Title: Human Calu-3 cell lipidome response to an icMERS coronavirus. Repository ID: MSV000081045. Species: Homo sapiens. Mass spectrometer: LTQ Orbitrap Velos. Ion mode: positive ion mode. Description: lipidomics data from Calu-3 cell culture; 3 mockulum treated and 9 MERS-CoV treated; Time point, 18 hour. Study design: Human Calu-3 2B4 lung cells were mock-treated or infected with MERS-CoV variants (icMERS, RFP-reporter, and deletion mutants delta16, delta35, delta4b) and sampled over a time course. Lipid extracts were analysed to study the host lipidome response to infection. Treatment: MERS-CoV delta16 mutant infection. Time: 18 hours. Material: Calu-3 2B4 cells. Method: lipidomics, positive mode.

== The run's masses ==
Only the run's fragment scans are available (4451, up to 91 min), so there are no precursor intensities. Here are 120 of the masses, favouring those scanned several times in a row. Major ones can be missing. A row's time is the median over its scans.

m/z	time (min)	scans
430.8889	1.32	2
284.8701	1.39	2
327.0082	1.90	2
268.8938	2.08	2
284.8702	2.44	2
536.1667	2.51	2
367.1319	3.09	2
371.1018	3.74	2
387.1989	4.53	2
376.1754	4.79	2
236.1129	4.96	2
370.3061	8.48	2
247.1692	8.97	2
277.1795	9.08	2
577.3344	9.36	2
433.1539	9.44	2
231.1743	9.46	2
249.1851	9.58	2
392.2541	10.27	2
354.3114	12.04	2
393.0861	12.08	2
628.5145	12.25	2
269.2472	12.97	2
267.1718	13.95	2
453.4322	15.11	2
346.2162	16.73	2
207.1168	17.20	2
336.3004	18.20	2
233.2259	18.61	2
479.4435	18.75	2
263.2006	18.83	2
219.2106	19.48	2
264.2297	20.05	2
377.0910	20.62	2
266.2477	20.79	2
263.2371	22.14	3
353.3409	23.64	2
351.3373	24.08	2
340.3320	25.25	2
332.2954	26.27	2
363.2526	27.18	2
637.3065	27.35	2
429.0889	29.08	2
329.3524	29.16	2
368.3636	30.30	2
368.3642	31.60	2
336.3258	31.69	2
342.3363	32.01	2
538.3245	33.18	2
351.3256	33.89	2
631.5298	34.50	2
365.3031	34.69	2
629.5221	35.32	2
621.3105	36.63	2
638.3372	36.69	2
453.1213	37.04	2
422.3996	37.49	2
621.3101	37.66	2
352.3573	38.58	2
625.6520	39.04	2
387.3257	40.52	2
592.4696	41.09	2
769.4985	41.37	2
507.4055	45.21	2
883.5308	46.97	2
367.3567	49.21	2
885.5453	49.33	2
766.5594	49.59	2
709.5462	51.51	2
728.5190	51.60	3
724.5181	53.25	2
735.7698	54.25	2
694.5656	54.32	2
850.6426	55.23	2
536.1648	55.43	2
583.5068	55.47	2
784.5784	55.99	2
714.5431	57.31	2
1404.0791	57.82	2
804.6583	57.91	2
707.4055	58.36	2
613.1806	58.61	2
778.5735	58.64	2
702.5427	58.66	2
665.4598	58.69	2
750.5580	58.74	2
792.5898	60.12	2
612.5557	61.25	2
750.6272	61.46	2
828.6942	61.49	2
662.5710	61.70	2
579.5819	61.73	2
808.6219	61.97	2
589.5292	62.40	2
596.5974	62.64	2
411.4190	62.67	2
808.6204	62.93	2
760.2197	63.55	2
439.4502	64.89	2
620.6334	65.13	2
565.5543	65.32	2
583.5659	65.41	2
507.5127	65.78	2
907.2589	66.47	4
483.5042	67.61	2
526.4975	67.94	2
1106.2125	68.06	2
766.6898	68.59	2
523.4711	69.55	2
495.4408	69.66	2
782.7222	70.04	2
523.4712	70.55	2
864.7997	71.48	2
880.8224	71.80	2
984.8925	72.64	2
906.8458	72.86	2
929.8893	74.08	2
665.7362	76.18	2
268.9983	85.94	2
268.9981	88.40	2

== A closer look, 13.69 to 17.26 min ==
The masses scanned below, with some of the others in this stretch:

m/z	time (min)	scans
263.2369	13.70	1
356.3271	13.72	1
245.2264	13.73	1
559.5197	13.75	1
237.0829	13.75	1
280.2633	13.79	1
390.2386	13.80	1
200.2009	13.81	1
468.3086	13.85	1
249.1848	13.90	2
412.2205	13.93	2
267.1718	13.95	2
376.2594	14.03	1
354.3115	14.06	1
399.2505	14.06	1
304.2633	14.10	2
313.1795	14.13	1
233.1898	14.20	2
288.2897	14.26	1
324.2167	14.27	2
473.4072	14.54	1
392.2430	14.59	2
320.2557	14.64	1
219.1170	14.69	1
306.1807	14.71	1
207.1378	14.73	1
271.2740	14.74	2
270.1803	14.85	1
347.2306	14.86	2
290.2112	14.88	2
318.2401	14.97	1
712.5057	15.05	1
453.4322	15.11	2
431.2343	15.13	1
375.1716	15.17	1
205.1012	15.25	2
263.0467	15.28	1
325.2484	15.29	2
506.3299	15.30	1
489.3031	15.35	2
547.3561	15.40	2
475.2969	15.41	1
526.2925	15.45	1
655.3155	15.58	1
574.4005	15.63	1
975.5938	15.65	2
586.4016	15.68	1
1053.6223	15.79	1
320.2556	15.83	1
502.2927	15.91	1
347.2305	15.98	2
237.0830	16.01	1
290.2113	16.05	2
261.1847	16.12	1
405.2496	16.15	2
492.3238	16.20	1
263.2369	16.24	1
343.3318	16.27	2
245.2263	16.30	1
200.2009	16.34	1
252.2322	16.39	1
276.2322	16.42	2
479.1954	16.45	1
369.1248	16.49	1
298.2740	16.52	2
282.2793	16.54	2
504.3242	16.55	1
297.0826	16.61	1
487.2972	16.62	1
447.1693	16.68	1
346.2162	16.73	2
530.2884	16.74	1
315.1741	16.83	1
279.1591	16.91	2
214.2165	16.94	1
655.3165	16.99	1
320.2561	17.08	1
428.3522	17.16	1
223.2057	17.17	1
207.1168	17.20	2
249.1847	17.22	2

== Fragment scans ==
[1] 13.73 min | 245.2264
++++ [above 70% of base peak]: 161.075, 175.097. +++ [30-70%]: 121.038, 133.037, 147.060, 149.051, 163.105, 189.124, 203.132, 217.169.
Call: Composition C18H29+; not identified further. A better scan would help confirm this. Some main peaks are unassigned, so the spectrum may be mixed.

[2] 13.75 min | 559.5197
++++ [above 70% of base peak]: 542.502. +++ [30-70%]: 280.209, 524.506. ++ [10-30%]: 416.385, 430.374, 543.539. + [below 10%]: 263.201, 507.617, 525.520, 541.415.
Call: Ion formula probably C36H67N2O2+. A better scan would help confirm this. Some main peaks are unassigned, so the spectrum may be mixed.

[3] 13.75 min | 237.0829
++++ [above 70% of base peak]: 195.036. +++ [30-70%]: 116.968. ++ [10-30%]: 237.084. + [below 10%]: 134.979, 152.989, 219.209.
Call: Likely inorganic or metal-containing ion.

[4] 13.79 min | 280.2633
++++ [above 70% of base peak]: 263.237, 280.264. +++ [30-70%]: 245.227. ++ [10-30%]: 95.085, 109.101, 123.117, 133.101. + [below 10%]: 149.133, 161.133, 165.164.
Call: Tentatively the lipid FA 18:2 amide (C18H33NO, [M+H]+).
Assigned peaks: 95.085: C7H11+ (C11H23NO lost) | 109.101: C8H13+ (C10H21NO lost) | 123.117: C9H15+ (C9H19NO lost) | 133.101: C10H13+ | 149.133: C11H17+ (C7H17NO lost) | 165.164: C12H21+ (C6H13NO lost) | 245.227: C18H29+ (H2O + NH3 lost) | 263.237: C18H31O+ (NH3 lost) | 280.264: precursor

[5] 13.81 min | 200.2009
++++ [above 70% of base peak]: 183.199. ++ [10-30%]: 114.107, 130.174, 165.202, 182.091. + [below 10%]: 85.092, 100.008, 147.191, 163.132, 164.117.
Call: Likely formula C12H25NO ([M+H]+, ion C12H26NO+).

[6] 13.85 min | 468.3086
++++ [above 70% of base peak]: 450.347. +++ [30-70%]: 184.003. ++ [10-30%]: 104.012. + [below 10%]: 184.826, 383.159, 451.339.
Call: Ion formula probably C22H47NO7P+. A better scan would help confirm this. Some main peaks are unassigned, so the spectrum may be mixed.

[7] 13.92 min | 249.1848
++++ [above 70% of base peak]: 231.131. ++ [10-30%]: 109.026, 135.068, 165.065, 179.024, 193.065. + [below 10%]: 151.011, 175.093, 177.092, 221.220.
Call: Composition C16H25O2+; not identified further. A better scan would help confirm this. Some main peaks are unassigned, so the spectrum may be mixed.

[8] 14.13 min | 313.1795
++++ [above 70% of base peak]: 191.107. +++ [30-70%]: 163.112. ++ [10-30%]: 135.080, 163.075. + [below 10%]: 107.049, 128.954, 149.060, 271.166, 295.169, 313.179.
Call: Composition C20H25O3+; not identified further.
Assigned peaks: 107.049: C7H7O+ | 135.080: C9H11O+ (C11H14O2 lost) | 149.060: C9H9O2+ (C11H16O lost) | 163.075: C10H11O2+ (C10H14O lost) | 163.112: C11H15O+ (C9H10O2 lost) | 191.107: C12H15O2+ (C8H10O lost) | 313.179: precursor

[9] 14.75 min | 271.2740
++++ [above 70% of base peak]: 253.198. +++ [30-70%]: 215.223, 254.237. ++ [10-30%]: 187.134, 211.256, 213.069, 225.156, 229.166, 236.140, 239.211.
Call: Unknown.

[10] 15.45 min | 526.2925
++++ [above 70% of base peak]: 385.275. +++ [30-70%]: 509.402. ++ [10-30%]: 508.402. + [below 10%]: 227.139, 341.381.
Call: Fragments are those of a lysophosphatidylethanolamine. Mass fits LPE 22:6, C27H44NO7P, as [M+H]+.
Assigned peaks: 385.275: C25H37O3+ (C2H8NO4P lost)

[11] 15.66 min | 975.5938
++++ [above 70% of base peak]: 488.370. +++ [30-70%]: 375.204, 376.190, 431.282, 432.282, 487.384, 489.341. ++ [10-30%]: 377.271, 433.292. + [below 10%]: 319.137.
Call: Ion formula probably C58H87O8P2+. The selected precursor is its M+2 isotope peak.

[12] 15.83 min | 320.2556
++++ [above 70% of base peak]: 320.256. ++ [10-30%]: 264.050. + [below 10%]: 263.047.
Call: Composition C18H35NNaO2+; not identified further. Another ion of the same compound would help confirm this.

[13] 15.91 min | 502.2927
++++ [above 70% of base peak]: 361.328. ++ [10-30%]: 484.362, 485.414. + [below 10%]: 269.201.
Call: Ion formula probably C25H45NO7P+. A better scan would help confirm this.

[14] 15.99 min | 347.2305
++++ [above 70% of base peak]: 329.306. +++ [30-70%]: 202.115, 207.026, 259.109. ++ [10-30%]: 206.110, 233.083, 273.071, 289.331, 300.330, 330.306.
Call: Ion formula probably C18H32N2NaO3+. A better scan would help confirm this.

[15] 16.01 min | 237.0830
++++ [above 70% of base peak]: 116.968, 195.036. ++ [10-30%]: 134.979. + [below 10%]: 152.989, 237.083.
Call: Likely inorganic or metal-containing ion.

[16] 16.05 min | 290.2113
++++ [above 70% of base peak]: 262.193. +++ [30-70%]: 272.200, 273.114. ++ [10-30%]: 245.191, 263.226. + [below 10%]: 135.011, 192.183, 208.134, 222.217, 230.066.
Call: Likely formula C18H27NO2 ([M+H]+, ion C18H28NO2+).
Assigned peaks: 208.134: C12H18NO2+ (C6H10 lost) | 245.191: C17H25O+ (CH3NO lost) | 262.193: C17H26O2+• | 272.200: C18H26NO+ (H2O lost)

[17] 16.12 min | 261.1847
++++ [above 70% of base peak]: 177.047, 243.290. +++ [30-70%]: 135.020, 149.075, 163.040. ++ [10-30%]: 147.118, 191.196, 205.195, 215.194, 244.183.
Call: Ion formula probably C17H25O2+. A better scan would help confirm this. Some main peaks are unassigned, so the spectrum may be mixed.

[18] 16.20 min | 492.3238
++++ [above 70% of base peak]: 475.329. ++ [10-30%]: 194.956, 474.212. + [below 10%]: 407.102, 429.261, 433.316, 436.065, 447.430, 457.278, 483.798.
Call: Ion formula probably C28H47NO4P+. Another ion of the same compound would help confirm this. Some main peaks are unassigned, so the spectrum may be mixed.

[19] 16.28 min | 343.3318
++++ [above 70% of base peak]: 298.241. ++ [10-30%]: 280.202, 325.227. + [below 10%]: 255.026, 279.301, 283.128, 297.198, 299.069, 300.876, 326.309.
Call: Ion formula probably C20H43N2O2+. A better scan would help confirm this. Some main peaks are unassigned, so the spectrum may be mixed.

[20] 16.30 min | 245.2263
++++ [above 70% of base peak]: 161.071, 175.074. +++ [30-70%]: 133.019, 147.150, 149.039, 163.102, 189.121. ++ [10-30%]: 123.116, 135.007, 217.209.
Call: Composition C18H29+; not identified further. A better scan would help confirm this. Some main peaks are unassigned, so the spectrum may be mixed.

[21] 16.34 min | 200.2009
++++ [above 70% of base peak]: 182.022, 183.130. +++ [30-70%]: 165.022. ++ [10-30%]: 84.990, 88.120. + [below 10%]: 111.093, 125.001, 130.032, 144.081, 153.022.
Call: Ion formula probably C12H26NO+. Some main peaks are unassigned, so the spectrum may be mixed.

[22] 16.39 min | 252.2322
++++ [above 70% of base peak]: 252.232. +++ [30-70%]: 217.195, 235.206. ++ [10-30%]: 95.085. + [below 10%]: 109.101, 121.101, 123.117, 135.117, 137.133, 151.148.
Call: Likely formula C16H29NO ([M+H]+, ion C16H30NO+). Likely class: Fatty Acyls.
Assigned peaks: 95.085: C7H11+ (C9H19NO lost) | 109.101: C8H13+ (C8H17NO lost) | 121.101: C9H13+ (C7H17NO lost) | 123.117: C9H15+ (C7H15NO lost) | 135.117: C10H15+ (C6H15NO lost) | 137.133: C10H17+ (C6H13NO lost) | 151.148: C11H19+ (C5H11NO lost) | 217.195: C16H25+ (H2O + NH3 lost) | 235.206: C16H27O+ (NH3 lost) | 252.232: precursor

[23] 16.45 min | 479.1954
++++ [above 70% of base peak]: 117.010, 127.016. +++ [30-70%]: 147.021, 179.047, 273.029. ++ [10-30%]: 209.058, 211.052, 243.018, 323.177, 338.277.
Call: Likely formula C21H36O8P2 ([M+H]+, ion C21H37O8P2+).
Candidates for C21H36O8P2 [M+H]+, with the chance of each: COP(=O)(OC)OCC1(CO)COP(Oc2ccc(C(C)(C)C)cc2C(C)(C)C)OC1 (in silico) (13%) | not listed (87%)
Assigned peaks: 127.016: C2H8O4P+ | 147.021: C5H8O3P+ | 179.047: C6H12O4P+ | 209.058: C7H14O5P+ | 211.052: C10H12O3P+ | 243.018: C6H13O6P2+ | 273.029: C7H15O7P2+ | 323.177: C18H28O3P+ (C3H9O5P lost)

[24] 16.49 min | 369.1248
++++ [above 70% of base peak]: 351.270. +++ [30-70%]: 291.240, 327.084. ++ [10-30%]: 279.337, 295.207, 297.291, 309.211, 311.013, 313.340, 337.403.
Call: Ion formula probably C21H22O4P+. A better scan would help confirm this.

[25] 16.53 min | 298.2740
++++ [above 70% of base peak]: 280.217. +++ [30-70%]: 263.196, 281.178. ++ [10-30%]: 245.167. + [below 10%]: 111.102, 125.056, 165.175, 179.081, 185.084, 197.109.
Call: Composition C18H36NO2+; not identified further. A better scan would help confirm this. Some main peaks are unassigned, so the spectrum may be mixed.

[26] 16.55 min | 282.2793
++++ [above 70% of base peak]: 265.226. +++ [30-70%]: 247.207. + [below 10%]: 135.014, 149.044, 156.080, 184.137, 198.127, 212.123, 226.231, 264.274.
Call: Ion formula probably C18H36NO+. Some main peaks are unassigned, so the spectrum may be mixed.

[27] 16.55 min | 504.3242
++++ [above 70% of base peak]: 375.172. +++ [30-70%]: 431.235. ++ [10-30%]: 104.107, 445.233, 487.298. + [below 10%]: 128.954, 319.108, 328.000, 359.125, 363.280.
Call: Ion formula probably C29H47NO4P+.
Candidates for C29H43O4P [M+NH4]+, with the chance of each: CC(C)(C)c1cc2c(c(C(C)(C)C)c1)OP(=O)(O)Oc1c(cc(C(C)(C)C)cc1C(C)(C)C)C2 (47%) | not listed (53%)
Assigned peaks: 319.108: C17H20O4P+ (C12H27N lost) | 375.172: C21H28O4P+ (C8H19N lost) | 431.235: C25H36O4P+ (C4H11N lost) | 487.298: C29H44O4P+ (NH3 lost)

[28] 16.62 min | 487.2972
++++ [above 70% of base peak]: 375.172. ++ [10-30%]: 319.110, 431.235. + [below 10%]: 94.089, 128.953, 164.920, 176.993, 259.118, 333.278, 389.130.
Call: Tentatively CC(C)(C)c1cc2c(c(C(C)(C)C)c1)OP(=O)(O)Oc1c(cc(C(C)(C)C)cc1C(C)(C)C)C2 (C29H43O4P, [M+H]+).
Candidates for C29H43O4P [M+H]+, with the chance of each: CC(C)(C)c1cc2c(c(C(C)(C)C)c1)OP(=O)(O)Oc1c(cc(C(C)(C)C)cc1C(C)(C)C)C2 (52%) | CC(C)(C)c1ccc2c(C(C)(C)C)c1Cc1c(C(C)(C)C)ccc(c1C(C)(C)C)OP(=O)(O)O2 (4%) | COP1(=O)Oc2c(cc(C(C)(C)C)cc2C(C)(C)C)-c2cc(C(C)(C)C)cc(C(C)(C)C)c2O1 (4%) | CC(C)(C)c1cc2c(c(C(C)(C)C)c1)Cc1c(cc(C(C)(C)C)cc1C(C)(C)C)OP(=O)(O)O2 (4%) | not listed (36%)
Assigned peaks: 319.110: C17H20O4P+ (C12H24 lost) | 375.172: C21H28O4P+ (C8H16 lost) | 431.235: C25H36O4P+ (C4H8 lost)

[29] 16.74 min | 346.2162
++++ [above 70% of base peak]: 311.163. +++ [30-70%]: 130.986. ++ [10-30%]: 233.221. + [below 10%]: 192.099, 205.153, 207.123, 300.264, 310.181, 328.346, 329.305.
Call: Ion formula probably C24H28NO+. A better scan would help confirm this. Some main peaks are unassigned, so the spectrum may be mixed.

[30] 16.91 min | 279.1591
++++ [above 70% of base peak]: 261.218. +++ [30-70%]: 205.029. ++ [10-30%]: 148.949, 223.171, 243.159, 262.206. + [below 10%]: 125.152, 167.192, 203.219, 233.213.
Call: Composition C16H23O4+; not identified further. A better scan would help confirm this. Some main peaks are unassigned, so the spectrum may be mixed.

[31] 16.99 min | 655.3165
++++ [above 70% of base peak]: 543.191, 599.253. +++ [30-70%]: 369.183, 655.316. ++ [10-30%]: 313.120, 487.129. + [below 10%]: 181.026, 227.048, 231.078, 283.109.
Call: Losses from the precursor: C4H8 to 599.253. Formula candidates: C40H44N2NaO5+, score 0.15.

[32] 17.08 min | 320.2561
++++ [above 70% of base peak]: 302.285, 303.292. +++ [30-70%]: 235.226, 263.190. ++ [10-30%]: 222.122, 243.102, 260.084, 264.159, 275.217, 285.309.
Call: Composition C18H35NNaO2+; not identified further. Another ion of the same compound would help confirm this.

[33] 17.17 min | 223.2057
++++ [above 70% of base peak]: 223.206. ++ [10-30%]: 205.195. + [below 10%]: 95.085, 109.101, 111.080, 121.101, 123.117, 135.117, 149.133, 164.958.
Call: Likely formula C15H26O ([M+H]+, ion C15H27O+).
Assigned peaks: 95.085: C7H11+ (C8H16O lost) | 109.101: C8H13+ (C7H14O lost) | 111.080: C7H11O+ (C8H16 lost) | 121.101: C9H13+ (C6H14O lost) | 123.117: C9H15+ (C6H12O lost) | 135.117: C10H15+ (C5H12O lost) | 149.133: C11H17+ (C4H10O lost) | 205.195: C15H25+ (H2O lost) | 223.206: precursor

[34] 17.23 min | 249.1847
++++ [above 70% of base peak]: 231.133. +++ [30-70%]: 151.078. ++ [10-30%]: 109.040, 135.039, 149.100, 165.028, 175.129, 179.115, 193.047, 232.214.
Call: Composition C16H25O2+; not identified further. A better scan would help confirm this. Some main peaks are unassigned, so the spectrum may be mixed.

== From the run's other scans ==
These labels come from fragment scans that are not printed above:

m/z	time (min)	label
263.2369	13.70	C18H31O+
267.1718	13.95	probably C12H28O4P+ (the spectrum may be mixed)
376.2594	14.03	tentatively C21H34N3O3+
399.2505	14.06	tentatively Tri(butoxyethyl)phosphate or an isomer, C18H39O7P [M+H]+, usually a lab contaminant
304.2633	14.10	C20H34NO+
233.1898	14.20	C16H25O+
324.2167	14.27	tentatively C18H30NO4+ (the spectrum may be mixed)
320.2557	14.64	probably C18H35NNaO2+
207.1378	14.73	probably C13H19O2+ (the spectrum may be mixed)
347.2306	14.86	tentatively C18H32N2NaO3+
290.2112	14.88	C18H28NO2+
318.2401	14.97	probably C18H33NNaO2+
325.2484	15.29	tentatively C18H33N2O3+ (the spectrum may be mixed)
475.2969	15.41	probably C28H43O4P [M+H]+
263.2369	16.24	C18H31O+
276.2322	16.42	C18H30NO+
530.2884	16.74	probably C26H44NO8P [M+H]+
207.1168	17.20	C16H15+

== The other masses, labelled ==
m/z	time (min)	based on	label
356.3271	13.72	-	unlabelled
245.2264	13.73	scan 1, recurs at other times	probably C18H29+ (the spectrum may be mixed) (perhaps background, or a peak's tail)
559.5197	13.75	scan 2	tentatively C36H67N2O2+ (the spectrum may be mixed)
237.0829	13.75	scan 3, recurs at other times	probably an inorganic or metal-containing ion (perhaps background, or a peak's tail)
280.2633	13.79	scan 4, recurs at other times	tentatively FA 18:2 amide, C18H33NO [M+H]+, usually a lab contaminant (perhaps background, or a peak's tail)
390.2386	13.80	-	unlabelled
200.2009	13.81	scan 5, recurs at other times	probably C12H25NO [M+H]+ (perhaps background, or a peak's tail)
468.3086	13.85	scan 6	tentatively C22H47NO7P+ (the spectrum may be mixed)
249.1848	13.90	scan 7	probably C16H25O2+ (the spectrum may be mixed)
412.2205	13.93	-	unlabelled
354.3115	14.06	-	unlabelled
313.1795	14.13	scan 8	C20H25O3+
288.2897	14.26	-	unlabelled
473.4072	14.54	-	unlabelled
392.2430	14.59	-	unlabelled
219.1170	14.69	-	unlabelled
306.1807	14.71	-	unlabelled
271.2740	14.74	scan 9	unlabelled
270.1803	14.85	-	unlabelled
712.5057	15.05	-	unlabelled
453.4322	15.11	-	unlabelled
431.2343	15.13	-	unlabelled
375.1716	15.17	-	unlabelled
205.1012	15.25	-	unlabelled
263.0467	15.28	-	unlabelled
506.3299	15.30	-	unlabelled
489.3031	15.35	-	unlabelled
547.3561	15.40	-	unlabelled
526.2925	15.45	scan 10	LPE 22:6, C27H44NO7P [M+H]+
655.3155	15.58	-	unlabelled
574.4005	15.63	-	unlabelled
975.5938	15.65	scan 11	perhaps an isotope peak of C58H87O8P2+
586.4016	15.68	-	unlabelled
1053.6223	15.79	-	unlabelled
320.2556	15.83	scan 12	probably C18H35NNaO2+
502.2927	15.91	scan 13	tentatively C25H45NO7P+
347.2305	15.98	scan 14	tentatively C18H32N2NaO3+
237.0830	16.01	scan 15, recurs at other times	probably an inorganic or metal-containing ion (perhaps background, or a peak's tail)
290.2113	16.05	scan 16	probably C18H27NO2 [M+H]+
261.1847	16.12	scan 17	tentatively C17H25O2+ (the spectrum may be mixed)
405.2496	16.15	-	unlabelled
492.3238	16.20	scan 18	tentatively C28H47NO4P+ (the spectrum may be mixed)
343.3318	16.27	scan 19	tentatively C20H43N2O2+ (the spectrum may be mixed)
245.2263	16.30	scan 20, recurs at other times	probably C18H29+ (the spectrum may be mixed) (perhaps background, or a peak's tail)
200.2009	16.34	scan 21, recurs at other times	tentatively C12H26NO+ (the spectrum may be mixed) (perhaps background, or a peak's tail)
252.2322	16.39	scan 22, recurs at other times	probably C16H29NO [M+H]+ (perhaps background, or a peak's tail)
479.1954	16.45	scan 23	probably C21H36O8P2 [M+H]+
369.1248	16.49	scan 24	tentatively C21H22O4P+
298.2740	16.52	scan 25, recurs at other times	probably C18H36NO2+ (the spectrum may be mixed) (perhaps background, or a peak's tail)
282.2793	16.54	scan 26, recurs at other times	tentatively C18H36NO+ (the spectrum may be mixed) (perhaps background, or a peak's tail)
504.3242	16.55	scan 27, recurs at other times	tentatively C29H47NO4P+ (perhaps background, or a peak's tail)
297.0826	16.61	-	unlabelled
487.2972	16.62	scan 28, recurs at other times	tentatively CC(C)(C)c1cc2c(c(C(C)(C)C)c1)OP(=O)(O)Oc1c(cc(C(C)(C)C)cc1C(C)(C)C)C2, C29H43O4P [M+H]+, usually a lab contaminant (perhaps background, or a peak's tail)
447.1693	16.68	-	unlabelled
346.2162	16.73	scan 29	tentatively C24H28NO+ (the spectrum may be mixed)
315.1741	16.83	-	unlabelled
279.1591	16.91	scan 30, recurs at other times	probably C16H23O4+ (the spectrum may be mixed) (perhaps background, or a peak's tail)
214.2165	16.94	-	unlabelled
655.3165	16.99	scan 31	unlabelled
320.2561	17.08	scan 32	probably C18H35NNaO2+
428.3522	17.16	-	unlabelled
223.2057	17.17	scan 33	probably C15H26O [M+H]+
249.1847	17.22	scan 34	probably C16H25O2+ (the spectrum may be mixed)